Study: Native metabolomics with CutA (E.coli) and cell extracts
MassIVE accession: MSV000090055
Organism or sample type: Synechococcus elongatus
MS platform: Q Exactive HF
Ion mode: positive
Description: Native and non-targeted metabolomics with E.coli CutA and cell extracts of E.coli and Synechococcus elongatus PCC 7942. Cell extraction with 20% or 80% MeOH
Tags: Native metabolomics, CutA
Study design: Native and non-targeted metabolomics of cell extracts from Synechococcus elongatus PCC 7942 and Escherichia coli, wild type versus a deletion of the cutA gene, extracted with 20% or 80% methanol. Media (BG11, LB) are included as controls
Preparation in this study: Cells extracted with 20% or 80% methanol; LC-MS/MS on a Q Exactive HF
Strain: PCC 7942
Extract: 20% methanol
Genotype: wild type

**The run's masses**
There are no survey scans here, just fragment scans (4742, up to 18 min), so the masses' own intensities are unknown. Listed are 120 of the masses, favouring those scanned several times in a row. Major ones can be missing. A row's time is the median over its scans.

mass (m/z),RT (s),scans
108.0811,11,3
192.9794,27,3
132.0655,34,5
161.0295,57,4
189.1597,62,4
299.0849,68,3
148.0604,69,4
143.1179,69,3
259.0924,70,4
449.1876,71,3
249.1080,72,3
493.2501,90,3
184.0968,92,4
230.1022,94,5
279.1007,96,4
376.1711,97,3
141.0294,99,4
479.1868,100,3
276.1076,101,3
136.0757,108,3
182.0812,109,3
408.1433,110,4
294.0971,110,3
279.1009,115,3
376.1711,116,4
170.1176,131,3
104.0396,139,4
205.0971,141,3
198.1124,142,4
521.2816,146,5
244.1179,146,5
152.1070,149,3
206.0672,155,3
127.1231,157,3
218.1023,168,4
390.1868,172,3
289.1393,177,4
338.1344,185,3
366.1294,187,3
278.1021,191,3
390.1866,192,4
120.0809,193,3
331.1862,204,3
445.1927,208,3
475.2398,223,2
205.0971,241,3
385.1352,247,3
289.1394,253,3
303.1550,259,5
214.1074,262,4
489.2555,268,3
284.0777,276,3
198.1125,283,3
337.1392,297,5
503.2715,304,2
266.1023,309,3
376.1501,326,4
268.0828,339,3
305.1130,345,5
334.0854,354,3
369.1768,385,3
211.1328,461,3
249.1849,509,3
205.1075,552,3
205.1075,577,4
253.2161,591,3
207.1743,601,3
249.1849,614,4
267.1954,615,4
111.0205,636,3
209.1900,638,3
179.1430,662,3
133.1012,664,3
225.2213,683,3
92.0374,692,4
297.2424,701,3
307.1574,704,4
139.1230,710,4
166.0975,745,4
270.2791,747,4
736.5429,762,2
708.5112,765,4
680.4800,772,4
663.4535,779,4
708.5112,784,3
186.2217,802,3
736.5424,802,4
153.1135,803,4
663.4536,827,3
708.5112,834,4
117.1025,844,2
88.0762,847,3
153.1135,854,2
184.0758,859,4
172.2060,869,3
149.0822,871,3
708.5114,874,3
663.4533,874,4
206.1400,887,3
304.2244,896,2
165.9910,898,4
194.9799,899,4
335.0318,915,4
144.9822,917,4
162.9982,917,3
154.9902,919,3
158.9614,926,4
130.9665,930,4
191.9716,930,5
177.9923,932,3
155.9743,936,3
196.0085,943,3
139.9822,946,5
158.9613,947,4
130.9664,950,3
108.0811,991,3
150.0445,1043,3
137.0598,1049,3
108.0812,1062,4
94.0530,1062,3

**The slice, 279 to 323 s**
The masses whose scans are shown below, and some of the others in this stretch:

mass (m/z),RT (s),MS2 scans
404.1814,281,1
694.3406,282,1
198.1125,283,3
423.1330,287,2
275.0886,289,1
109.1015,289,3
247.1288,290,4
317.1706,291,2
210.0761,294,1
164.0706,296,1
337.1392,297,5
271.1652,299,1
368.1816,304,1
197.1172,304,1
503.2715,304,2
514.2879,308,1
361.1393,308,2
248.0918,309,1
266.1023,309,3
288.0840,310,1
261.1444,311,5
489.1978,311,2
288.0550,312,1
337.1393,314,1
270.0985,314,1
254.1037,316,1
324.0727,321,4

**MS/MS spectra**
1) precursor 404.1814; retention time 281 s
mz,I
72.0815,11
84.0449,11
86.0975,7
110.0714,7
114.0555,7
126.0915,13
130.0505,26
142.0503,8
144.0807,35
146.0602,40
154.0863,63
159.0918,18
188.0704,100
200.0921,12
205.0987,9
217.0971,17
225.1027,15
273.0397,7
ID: Ion C20H26N3O6+, likely [M+H]+ of C20H25N3O6; structure open. Estimated probability 0.95.
Structure candidates for C20H25N3O6 [M+H]+, most likely first:
- CCCC(=O)NC(CCC(=O)NC(Cc1c[nH]c2ccccc12)C(=O)O)C(=O)O (in silico): 0.17
- something else: 0.83
Fragment ions:
- 72.0815 = C4H10N+
- 84.0449 = C4H6NO+
- 86.0975 = C5H12N+
- 110.0714 = C5H8N3+
- 114.0555 = C5H8NO2+
- 126.0915 = C7H12NO+
- 130.0505 = C5H8NO3+
- 142.0503 = C6H8NO3+
- 144.0807 = C10H10N+
- 146.0602 = C9H8NO+
- 154.0863 = C8H12NO2+
- 159.0918 = C10H11N2+
- 188.0704 = C11H10NO2+
- 200.0921 = C9H14NO4+
- 217.0971 = C12H13N2O2+ (C8H13NO4 lost)
- 225.1027 = C14H13N2O+ (C6H13NO5 lost)
- 273.0397 = C14H9O6+ (C6H17N3 lost)

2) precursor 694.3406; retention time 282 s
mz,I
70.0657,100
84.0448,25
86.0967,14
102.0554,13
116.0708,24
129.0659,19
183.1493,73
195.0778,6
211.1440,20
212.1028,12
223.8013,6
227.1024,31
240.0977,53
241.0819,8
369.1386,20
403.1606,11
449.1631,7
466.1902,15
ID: Ion C31H48N7O11+, likely [M+H]+ of C31H47N7O11; structure open. Estimated probability 0.96.
Structure candidates for C31H47N7O11 [M+H]+, most likely first:
- CCC(C)C(NC(=O)C1CCCN1C(=O)C(CCC(=O)O)NC(=O)C(CCC(N)=O)NC(=O)C1CCC(=O)N1)C(=O)N1CCCC1C(=O)O (in silico): 0.09
- CC(C)CC(NC(=O)C1CCCN1C(=O)C(CCC(=O)O)NC(=O)C(CCC(N)=O)NC(=O)C1CCC(=O)N1)C(=O)N1CCCC1C(=O)O (in silico): 0.03
- something else: 0.88
Fragment ions:
- 70.0657 = C4H8N+
- 84.0448 = C4H6NO+
- 86.0967 = C5H12N+
- 102.0554 = C4H8NO2+
- 116.0708 = C5H10NO2+
- 129.0659 = C5H9N2O2+
- 183.1493 = C10H19N2O+
- 211.1440 = C11H19N2O2+
- 212.1028 = C9H14N3O3+
- 227.1024 = C10H15N2O4+
- 240.0977 = C10H14N3O4+
- 241.0819 = C10H13N2O5+
- 449.1631 = C15H25N6O10+
- 466.1902 = C15H28N7O10+

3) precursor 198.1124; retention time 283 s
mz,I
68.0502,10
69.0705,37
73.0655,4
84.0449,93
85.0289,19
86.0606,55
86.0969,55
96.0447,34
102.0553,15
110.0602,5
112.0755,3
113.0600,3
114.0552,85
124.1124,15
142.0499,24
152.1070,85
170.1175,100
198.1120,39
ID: Composition C10H16NO3+; not identified further. Estimated probability 1.00. Class: Carboxylic acids and derivatives.
Fragment ions:
- 68.0502 = C4H6N+ (C6H10O3 lost)
- 69.0705 = C5H9+ (C5H7NO3 lost)
- 84.0449 = C4H6NO+ (C6H10O2 lost)
- 85.0289 = C4H5O2+ (C6H11NO lost)
- 86.0606 = C4H8NO+ (C6H8O2 lost)
- 86.0969 = C5H12N+ (C5H4O3 lost)
- 96.0447 = C5H6NO+ (C5H10O2 lost)
- 102.0553 = C4H8NO2+ (C6H8O lost)
- 110.0602 = C6H8NO+ (C4H8O2 lost)
- 114.0552 = C5H8NO2+ (C5H8O lost)
- 124.1124 = C8H14N+ (C2H2O3 lost)
- 142.0499 = C6H8NO3+ (C4H8 lost)
- 152.1070 = C9H14NO+ (CH2O2 lost)
- 170.1175 = C9H16NO2+ (CO lost)
- 198.1120 = precursor

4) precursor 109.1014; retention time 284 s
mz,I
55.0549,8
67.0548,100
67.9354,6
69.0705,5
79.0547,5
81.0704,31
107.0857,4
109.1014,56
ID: Composition C8H13+; not identified further. Estimated probability 1.00.
Fragment ions:
- 55.0549 = C4H7+ (C4H6 lost)
- 67.0548 = C5H7+ (C3H6 lost)
- 69.0705 = C5H9+ (C3H4 lost)
- 79.0547 = C6H7+ (C2H6 lost)
- 81.0704 = C6H9+ (C2H4 lost)
- 109.1014 = precursor

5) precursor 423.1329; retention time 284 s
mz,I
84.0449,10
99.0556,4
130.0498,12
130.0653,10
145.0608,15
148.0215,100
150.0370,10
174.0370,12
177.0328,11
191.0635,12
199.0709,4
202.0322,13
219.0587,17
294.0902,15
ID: Ion C18H23N4O6S+, likely [M+H]+ of C18H22N4O6S; structure open. Estimated probability 0.99.
Structure candidates for C18H22N4O6S [M+H]+, most likely first:
- NC(CCC(=O)NC(CSc1c[nH]c2ccccc12)C(=O)NCC(=O)O)C(=O)O (in silico): 0.17
- NC(CCC(=O)NC(CSc1cc2ccccc2[nH]1)C(=O)NCC(=O)O)C(=O)O (in silico): 0.03
- something else: 0.80
Fragment ions:
- 84.0449 = C4H6NO+
- 130.0498 = C5H8NO3+
- 130.0653 = C9H8N+
- 145.0608 = C5H9N2O3+
- 148.0215 = C8H6NS+
- 150.0370 = C8H8NS+
- 174.0370 = C10H8NS+
- 191.0635 = C10H11N2S+
- 199.0709 = C8H11N2O4+
- 202.0322 = C11H8NOS+
- 219.0587 = C11H11N2OS+
- 294.0902 = C13H16N3O3S+ (C5H7NO3 lost)

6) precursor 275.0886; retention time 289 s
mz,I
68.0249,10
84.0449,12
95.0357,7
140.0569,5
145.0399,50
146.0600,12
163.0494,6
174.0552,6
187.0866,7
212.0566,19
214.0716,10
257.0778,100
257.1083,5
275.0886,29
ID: Formula C11H10N6O3 ([M+H]+), rings plus double bonds: 10. No structure assigned.
Fragment ions:
- 84.0449 = C4H6NO+ (C7H5N5O2 lost)
- 145.0399 = C8H5N2O+ (C3H6N4O2 lost)
- 212.0566 = C10H6N5O+ (CH5NO2 lost)
- 257.0778 = C11H9N6O2+ (H2O lost)
- 275.0886 = precursor

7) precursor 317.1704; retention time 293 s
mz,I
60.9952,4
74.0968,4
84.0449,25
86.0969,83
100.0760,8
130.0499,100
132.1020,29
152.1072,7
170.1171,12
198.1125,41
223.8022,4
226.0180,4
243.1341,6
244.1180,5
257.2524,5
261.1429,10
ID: Ion C14H25N2O6+, likely [M+H]+ of C14H24N2O6; structure open. Estimated probability 0.98. Class: Carboxylic acids and derivatives.
Fragment ions:
- 74.0968 = C4H12N+
- 84.0449 = C4H6NO+
- 86.0969 = C5H12N+
- 100.0760 = C5H10NO+
- 130.0499 = C5H8NO3+ (C9H17NO3 lost)
- 132.1020 = C6H14NO2+ (C8H11NO4 lost)
- 152.1072 = C9H14NO+ (C5H11NO5 lost)
- 170.1171 = C9H16NO2+ (C5H9NO4 lost)
- 198.1125 = C10H16NO3+ (C4H9NO3 lost)
- 243.1341 = C11H19N2O4+ (C3H6O2 lost)
- 244.1180 = C11H18NO5+ (C3H7NO lost)

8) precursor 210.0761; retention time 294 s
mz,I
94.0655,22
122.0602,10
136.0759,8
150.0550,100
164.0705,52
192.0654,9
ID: Composition C10H12NO4+; not identified further. Estimated probability 1.00.
Fragment ions:
- 94.0655 = C6H8N+ (C4H4O4 lost)
- 122.0602 = C7H8NO+ (C3H4O3 lost)
- 136.0759 = C8H10NO+ (C2H2O3 lost)
- 150.0550 = C8H8NO2+ (C2H4O2 lost)
- 164.0705 = C9H10NO2+ (CH2O2 lost)
- 192.0654 = C10H10NO3+ (H2O lost)

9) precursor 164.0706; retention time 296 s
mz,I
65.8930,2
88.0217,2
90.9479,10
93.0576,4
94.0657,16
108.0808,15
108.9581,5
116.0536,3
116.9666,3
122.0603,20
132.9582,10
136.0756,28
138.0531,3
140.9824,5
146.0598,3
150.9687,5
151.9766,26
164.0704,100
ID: Ion C9H10NO2+, likely [M+H]+ of C9H9NO2; structure open. Estimated probability 0.93.
Fragment ions:
- 93.0576 = C6H7N+•
- 94.0657 = C6H8N+ (C3H2O2 lost)
- 108.0808 = C7H10N+ (C2O2 lost)
- 122.0603 = C7H8NO+ (C2H2O lost)
- 136.0756 = C8H10NO+ (CO lost)
- 146.0598 = C9H8NO+ (H2O lost)
- 164.0704 = precursor

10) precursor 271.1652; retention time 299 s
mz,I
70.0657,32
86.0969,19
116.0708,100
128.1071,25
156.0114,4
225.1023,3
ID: Ion C13H23N2O4+, likely [M+H]+ of C13H22N2O4; structure open. Estimated probability 1.00.
Structure candidates for C13H22N2O4 [M+H]+, most likely first:
- CC(=O)NC(CC(C)C)C(=O)N1CCCC1C(=O)O: 0.10
- CCC(C)C(NC(C)=O)C(=O)N1CCCC1C(=O)O (in silico): 0.07
- something else: 0.83
Fragment ions:
- 70.0657 = C4H8N+
- 86.0969 = C5H12N+ (C8H11NO4 lost)
- 116.0708 = C5H10NO2+ (C8H13NO2 lost)
- 128.1071 = C7H14NO+ (C6H9NO3 lost)

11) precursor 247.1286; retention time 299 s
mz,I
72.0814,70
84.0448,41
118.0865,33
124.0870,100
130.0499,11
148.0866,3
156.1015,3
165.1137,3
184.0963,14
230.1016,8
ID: Ion C10H19N2O5+, likely [M+H]+ of C10H18N2O5; structure open. Estimated probability 0.99.
Structure candidates for C10H18N2O5 [M+H]+, most likely first:
- gamma-glutamylvaline, CC(C)C(NC(=O)CCC(N)C(=O)O)C(=O)O: 0.28
- 2-amino-5-[[(1S)-1-carboxybutyl]amino]-5-oxopentanoic acid, CCCC(NC(=O)CCC(N)C(=O)O)C(=O)O: 0.08
- H-glu-val-oh, CC(C)C(NC(=O)C(N)CCC(=O)O)C(=O)O: 0.04
- something else: 0.60
Fragment ions:
- 72.0814 = C4H10N+ (C6H9NO5 lost)
- 84.0448 = C4H6NO+ (C6H13NO4 lost)
- 118.0865 = C5H12NO2+ (C5H7NO3 lost)
- 130.0499 = C5H8NO3+ (C5H11NO2 lost)
- 184.0963 = C9H14NO3+ (CH5NO2 lost)

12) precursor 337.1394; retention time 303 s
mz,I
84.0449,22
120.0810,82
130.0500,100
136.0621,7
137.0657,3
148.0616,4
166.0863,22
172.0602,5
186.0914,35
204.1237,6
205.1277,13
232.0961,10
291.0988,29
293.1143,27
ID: Ion C16H21N2O6+, likely [M+H]+ of C16H20N2O6; structure open. Estimated probability 0.97.
Structure candidates for C16H20N2O6 [M+H]+, most likely first:
- CC(=O)NC(CCC(=O)NC(Cc1ccccc1)C(=O)O)C(=O)O (in silico): 0.19
- something else: 0.81
Fragment ions:
- 84.0449 = C4H6NO+
- 120.0810 = C8H10N+
- 130.0500 = C5H8NO3+
- 148.0616 = C5H10NO4+ (C11H11NO2 lost)
- 166.0863 = C9H12NO2+ (C7H9NO4 lost)
- 172.0602 = C7H10NO4+ (C9H11NO2 lost)
- 186.0914 = C12H12NO+ (C4H9NO5 lost)
- 291.0988 = C14H15N2O5+ (C2H6O lost)
- 293.1143 = C14H17N2O5+ (C2H4O lost)

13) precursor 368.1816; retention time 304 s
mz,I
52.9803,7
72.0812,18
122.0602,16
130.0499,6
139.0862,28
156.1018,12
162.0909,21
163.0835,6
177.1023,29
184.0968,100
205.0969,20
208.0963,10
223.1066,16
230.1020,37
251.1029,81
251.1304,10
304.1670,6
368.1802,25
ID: Tentative composition C17H26N3O6+. Estimated probability 0.67.
Fragment ions:
- 72.0812 = C4H10N+
- 122.0602 = C7H8NO+
- 130.0499 = C5H8NO3+
- 139.0862 = C7H11N2O+
- 156.1018 = C8H14NO2+
- 162.0909 = C10H12NO+
- 177.1023 = C10H13N2O+ (C7H13NO5 lost)
- 184.0968 = C9H14NO3+ (C8H12N2O3 lost)
- 205.0969 = C11H13N2O2+ (C6H13NO4 lost)
- 208.0963 = C11H14NO3+ (C6H12N2O3 lost)
- 230.1020 = C10H16NO5+ (C7H10N2O lost)
- 251.1029 = C12H15N2O4+ (C5H11NO2 lost)
- 304.1670 = C16H22N3O3+ (CH2O2 + H2O lost)
- 368.1802 = precursor

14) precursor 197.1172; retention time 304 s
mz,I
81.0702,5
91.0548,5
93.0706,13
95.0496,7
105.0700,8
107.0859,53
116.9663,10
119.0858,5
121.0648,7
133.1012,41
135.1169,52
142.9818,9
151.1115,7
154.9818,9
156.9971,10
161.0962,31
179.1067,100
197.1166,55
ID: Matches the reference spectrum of Loliolide. Formula C11H16O3, ion [M+H]+, structure CC1(C)CC(O)CC2(C)OC(=O)C=C12. A positional isomer or stereoisomer could give the same spectrum.
Fragment ions:
- 81.0702 = C6H9+ (C5H8O3 lost)
- 91.0548 = C7H7+ (C4H10O3 lost)
- 93.0706 = C7H9+ (C4H8O3 lost)
- 95.0496 = C6H7O+ (C5H10O2 lost)
- 105.0700 = C8H9+ (C3H8O3 lost)
- 107.0859 = C8H11+ (C3H6O3 lost)
- 119.0858 = C9H11+ (C2H6O3 lost)
- 121.0648 = C8H9O+ (C3H8O2 lost)
- 133.1012 = C10H13+ (CH2O2 + H2O lost)
- 135.1169 = C10H15+ (CH2O3 lost)
- 151.1115 = C10H15O+ (CH2O2 lost)
- 161.0962 = C11H13O+ (2 H2O lost)
- 179.1067 = C11H15O2+ (H2O lost)
- 197.1166 = precursor

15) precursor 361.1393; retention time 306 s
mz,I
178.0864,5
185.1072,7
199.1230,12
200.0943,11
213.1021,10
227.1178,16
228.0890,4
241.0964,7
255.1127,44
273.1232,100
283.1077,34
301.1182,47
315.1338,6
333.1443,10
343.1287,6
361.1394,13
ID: Ion C18H21N2O6+, likely [M+H]+ of C18H20N2O6; structure open. Estimated probability 0.96.
Structure candidates for C18H20N2O6 [M+H]+, most likely first:
- CC1=C(CCC(=O)O)C(=Cc2[nH]c(C=O)c(C)c2CCC(=O)O)NC1=O (in silico): 0.09
- Cc1c(-c2[nH]c(C=O)c(CCC(=O)O)c2C)[nH]c(C=O)c1CCC(=O)O (in silico): 0.03
- Cc1c(C=O)[nH]c(-c2[nH]c(C=O)c(C)c2CCC(=O)O)c1CCC(=O)O (in silico): 0.03
- something else: 0.85
Fragment ions:
- 178.0864 = C10H12NO2+ (C8H9NO4 lost)
- 185.1072 = C12H13N2+ (C6H8O6 lost)
- 199.1230 = C13H15N2+ (C5H6O6 lost)
- 200.0943 = C12H12N2O+•
- 213.1021 = C13H13N2O+ (C5H8O5 lost)
- 227.1178 = C14H15N2O+ (C4H6O5 lost)
- 255.1127 = C15H15N2O2+ (C3H6O4 lost)
- 273.1232 = C15H17N2O3+ (C3H4O3 lost)
- 283.1077 = C16H15N2O3+ (C2H6O3 lost)
- 301.1182 = C16H17N2O4+ (C2H4O2 lost)
- 315.1338 = C17H19N2O4+ (CH2O2 lost)
- 333.1443 = C17H21N2O5+ (CO lost)
- 343.1287 = C18H19N2O5+ (H2O lost)
- 361.1394 = precursor

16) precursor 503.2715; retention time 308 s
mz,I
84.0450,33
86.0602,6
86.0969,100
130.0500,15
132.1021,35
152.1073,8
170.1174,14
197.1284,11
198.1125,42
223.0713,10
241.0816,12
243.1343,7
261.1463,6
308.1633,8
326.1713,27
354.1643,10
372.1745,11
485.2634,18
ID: Ion C22H39N4O9+, likely [M+H]+ of C22H38N4O9; structure open. Estimated probability 0.98.
Fragment ions:
- 84.0450 = C4H6NO+
- 86.0602 = C4H8NO+
- 86.0969 = C5H12N+
- 130.0500 = C5H8NO3+
- 132.1021 = C6H14NO2+
- 152.1073 = C9H14NO+
- 170.1174 = C9H16NO2+
- 197.1284 = C10H17N2O2+
- 198.1125 = C10H16NO3+
- 223.0713 = C10H11N2O4+
- 241.0816 = C10H13N2O5+
- 243.1343 = C11H19N2O4+
- 326.1713 = C15H24N3O5+ (C7H15NO4 lost)

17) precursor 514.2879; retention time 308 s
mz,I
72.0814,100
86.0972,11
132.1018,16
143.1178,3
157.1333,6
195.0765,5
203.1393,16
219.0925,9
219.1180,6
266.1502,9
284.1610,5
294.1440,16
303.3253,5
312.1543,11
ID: Low-mass fragments fit 157.1333 C8H17N2O+, 132.1018 C6H14NO2+. Formula: undetermined. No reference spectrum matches.

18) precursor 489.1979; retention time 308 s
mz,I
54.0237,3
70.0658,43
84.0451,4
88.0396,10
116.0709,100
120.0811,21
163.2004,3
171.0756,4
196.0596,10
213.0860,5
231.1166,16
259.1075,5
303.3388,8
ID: Low-mass fragments fit 120.0811 C8H10N+, 116.0709 C5H10NO2+, 88.0396 C3H6NO2+. Formula: undetermined. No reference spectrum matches.

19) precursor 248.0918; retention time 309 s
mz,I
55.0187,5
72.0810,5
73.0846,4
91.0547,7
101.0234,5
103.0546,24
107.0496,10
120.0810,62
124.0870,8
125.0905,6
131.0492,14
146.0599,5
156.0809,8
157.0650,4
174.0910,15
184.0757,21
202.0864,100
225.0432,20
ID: [M+H-H2O]+ of C13H15NO5; best candidate, uncertain: N-succinyl-phenylalanine, O=C(O)CCC(=O)NC(Cc1ccccc1)C(=O)O. Estimated probability 0.52.
Structure candidates, most likely first:
- N-succinyl-phenylalanine, O=C(O)CCC(=O)NC(Cc1ccccc1)C(=O)O as [M+H-H2O]+: 0.52
- 2-(2,5-dioxopyrrolidin-1-yl)-3-phenylpropanoic acid, O=C(O)C(Cc1ccccc1)N1C(=O)CCC1=O as [M+H]+: 0.10
- something else: 0.38
Fragment ions:
- 55.0187 = C3H3O+ (C10H11NO3 lost)
- 91.0547 = C7H7+ (C6H7NO4 lost)
- 101.0234 = C4H5O3+ (C9H9NO lost)
- 103.0546 = C8H7+ (C5H7NO4 lost)
- 107.0496 = C7H7O+ (C6H7NO3 lost)
- 120.0810 = C8H10N+ (C5H4O4 lost)
- 131.0492 = C9H7O+ (C4H7NO3 lost)
- 146.0599 = C9H8NO+ (C4H6O3 lost)
- 156.0809 = C11H10N+ (C2H4O4 lost)
- 157.0650 = C11H9O+ (C2H5NO3 lost)
- 174.0910 = C11H12NO+ (C2H2O3 lost)
- 184.0757 = C12H10NO+ (CH2O2 + H2O lost)
- 202.0864 = C12H12NO2+ (CH2O2 lost)

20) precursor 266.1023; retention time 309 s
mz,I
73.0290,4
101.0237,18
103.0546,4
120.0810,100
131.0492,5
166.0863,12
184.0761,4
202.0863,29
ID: Comes out with scan 19, and the two masses fit one molecule, C13H15NO5, as [M+H-H2O]+ there and [M+H]+ here. The ion is then C13H16NO5+.
Fragment ions:
- 101.0237 = C4H5O3+ (C9H11NO2 lost)
- 103.0546 = C8H7+ (C5H9NO5 lost)
- 120.0810 = C8H10N+ (C5H6O5 lost)
- 131.0492 = C9H7O+ (C4H9NO4 lost)
- 166.0863 = C9H12NO2+ (C4H4O3 lost)

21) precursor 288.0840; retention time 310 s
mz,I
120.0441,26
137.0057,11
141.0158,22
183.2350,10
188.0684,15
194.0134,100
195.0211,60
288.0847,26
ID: Composition C13H15NNaO5+; not identified further. Another ion of the same compound would help confirm this.

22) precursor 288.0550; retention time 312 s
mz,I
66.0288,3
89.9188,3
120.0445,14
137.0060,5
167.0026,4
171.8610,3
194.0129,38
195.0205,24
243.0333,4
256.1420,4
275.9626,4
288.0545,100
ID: Neutral losses: CH3NO to 243.0333. Ranked ion formulas (unconfirmed): C13H16Cl2NO2+ 0.58. The first would be C13H15Cl2NO2 as [M+H]+. Under C13H16Cl2NO2+: fragments: 243.0333 C12H13Cl2O+, 195.0205 C10H8ClO2+, 194.0129 C7H10Cl2NO+, 167.0026 C6H9Cl2O+, 120.0445 C7H6NO+. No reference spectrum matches.

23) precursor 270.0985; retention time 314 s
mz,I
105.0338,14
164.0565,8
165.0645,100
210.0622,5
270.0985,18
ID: Ranked ion formulas (unconfirmed): C13H12N5O2+ 0.86. The first would be C13H11N5O2 as [M+H]+. Under C13H12N5O2+: assigned ions: 164.0565 C6H6N5O+, 105.0338 C7H5O+. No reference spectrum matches.

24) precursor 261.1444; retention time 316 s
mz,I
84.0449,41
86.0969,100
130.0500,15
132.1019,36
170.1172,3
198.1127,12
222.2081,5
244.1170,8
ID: Tentatively 2-[[(4S)-4-amino-4-carboxybutanoyl]amino]hexanoic acid, CCCCC(NC(=O)CCC(N)C(=O)O)C(=O)O or a related isomer (C11H20N2O5, [M+H]+). Estimated probability 0.51.
Fragment ions:
- 84.0449 = C4H6NO+ (C7H15NO4 lost)
- 86.0969 = C5H12N+ (C6H9NO5 lost)
- 130.0500 = C5H8NO3+ (C6H13NO2 lost)
- 132.1019 = C6H14NO2+ (C5H7NO3 lost)
- 198.1127 = C10H16NO3+ (CH5NO2 lost)

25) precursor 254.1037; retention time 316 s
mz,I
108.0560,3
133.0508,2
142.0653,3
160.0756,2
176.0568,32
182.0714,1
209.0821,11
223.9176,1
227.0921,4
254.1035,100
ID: Tentatively 2-amino-6-benzyl-3H-pteridin-4-one, Nc1nc2ncc(Cc3ccccc3)nc2c(=O)[nH]1 or a related isomer (C13H11N5O, [M+H]+). Estimated probability 0.51.
Structure candidates for C13H11N5O [M+H]+, most likely first:
- 2-amino-6-benzyl-3H-pteridin-4-one, Nc1nc2ncc(Cc3ccccc3)nc2c(=O)[nH]1: 0.37
- 2-amino-7-benzyl-3H-pteridin-4-one, Nc1nc2nc(Cc3ccccc3)cnc2c(=O)[nH]1: 0.04
- O=C1NC(c2ccccc2)C2Cn3ncnc3N=C12: 0.04
- something else: 0.55
Fragment ions:
- 108.0560 = C5H6N3+ (C8H6N2O lost)
- 133.0508 = C6H5N4+ (C7H7NO lost)
- 142.0653 = C10H8N+ (C3H4N4O lost)
- 160.0756 = C10H10NO+ (C3H2N4 lost)
- 176.0568 = C7H6N5O+ (C6H6 lost)
- 182.0714 = C11H8N3+ (C2H4N2O lost)
- 209.0821 = C12H9N4+ (CH3NO lost)
- 227.0921 = C12H11N4O+ (HCN lost)
- 254.1035 = precursor

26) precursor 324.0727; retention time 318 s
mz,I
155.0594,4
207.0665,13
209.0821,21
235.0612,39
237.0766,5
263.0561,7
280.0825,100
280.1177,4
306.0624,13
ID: Ion C15H10N5O4+, likely [M+H]+ of C15H9N5O4; structure open. Estimated probability 0.87.
Fragment ions:
- 207.0665 = C12H7N4+ (C3H3NO4 lost)
- 209.0821 = C12H9N4+ (C3HNO4 lost)
- 235.0612 = C13H7N4O+ (C2H3NO3 lost)
- 237.0766 = C13H9N4O+ (C2HNO3 lost)
- 280.0825 = C14H10N5O2+ (CO2 lost)
- 306.0624 = C15H8N5O3+ (H2O lost)

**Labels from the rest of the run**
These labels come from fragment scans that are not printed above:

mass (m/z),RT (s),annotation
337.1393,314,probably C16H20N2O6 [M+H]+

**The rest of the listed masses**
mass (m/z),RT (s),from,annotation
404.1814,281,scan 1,probably C20H25N3O6 [M+H]+
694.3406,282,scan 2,probably C31H47N7O11 [M+H]+
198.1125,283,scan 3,C10H16NO3+
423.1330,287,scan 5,probably C18H22N4O6S [M+H]+
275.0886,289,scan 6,probably C11H10N6O3 [M+H]+
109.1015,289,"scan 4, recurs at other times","C8H13+ (perhaps background, or a peak's tail)"
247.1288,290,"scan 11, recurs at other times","probably C10H18N2O5 [M+H]+ (perhaps background, or a peak's tail)"
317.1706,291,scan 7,probably C14H24N2O6 [M+H]+
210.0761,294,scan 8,C10H12NO4+
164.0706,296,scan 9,probably C9H9NO2 [M+H]+
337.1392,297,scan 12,probably C16H20N2O6 [M+H]+
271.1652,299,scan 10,probably C13H22N2O4 [M+H]+
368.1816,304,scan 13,tentatively C17H26N3O6+
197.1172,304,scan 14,"putatively Loliolide, C11H16O3 [M+H]+"
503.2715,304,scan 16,probably C22H38N4O9 [M+H]+
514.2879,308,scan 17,unknown
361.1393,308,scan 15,probably C18H20N2O6 [M+H]+
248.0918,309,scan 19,"tentatively N-succinyl-phenylalanine, C13H15NO5 [M+H-H2O]+"
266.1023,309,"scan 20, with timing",probably [M+H]+ of the molecule that gives 248.0918 (tentatively N-succinyl-phenylalanine)
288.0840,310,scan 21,probably C13H15NNaO5+
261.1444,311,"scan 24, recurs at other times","tentatively 2-[[(4S)-4-amino-4-carboxybutanoyl]amino]hexanoic acid or an isomer, C11H20N2O5 [M+H]+ (perhaps background, or a peak's tail)"
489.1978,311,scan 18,unknown
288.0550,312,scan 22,unknown
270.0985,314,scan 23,unknown
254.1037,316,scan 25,"tentatively 2-amino-6-benzyl-3H-pteridin-4-one or an isomer, C13H11N5O [M+H]+"
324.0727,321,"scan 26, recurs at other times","probably C15H9N5O4 [M+H]+ (perhaps background, or a peak's tail)"

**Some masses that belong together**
- At 309 s, 2 masses probably come from one molecule, tentatively N-succinyl-phenylalanine (C13H15NO5): 248.0918 [M+H-H2O]+ and 266.1023 [M+H]+.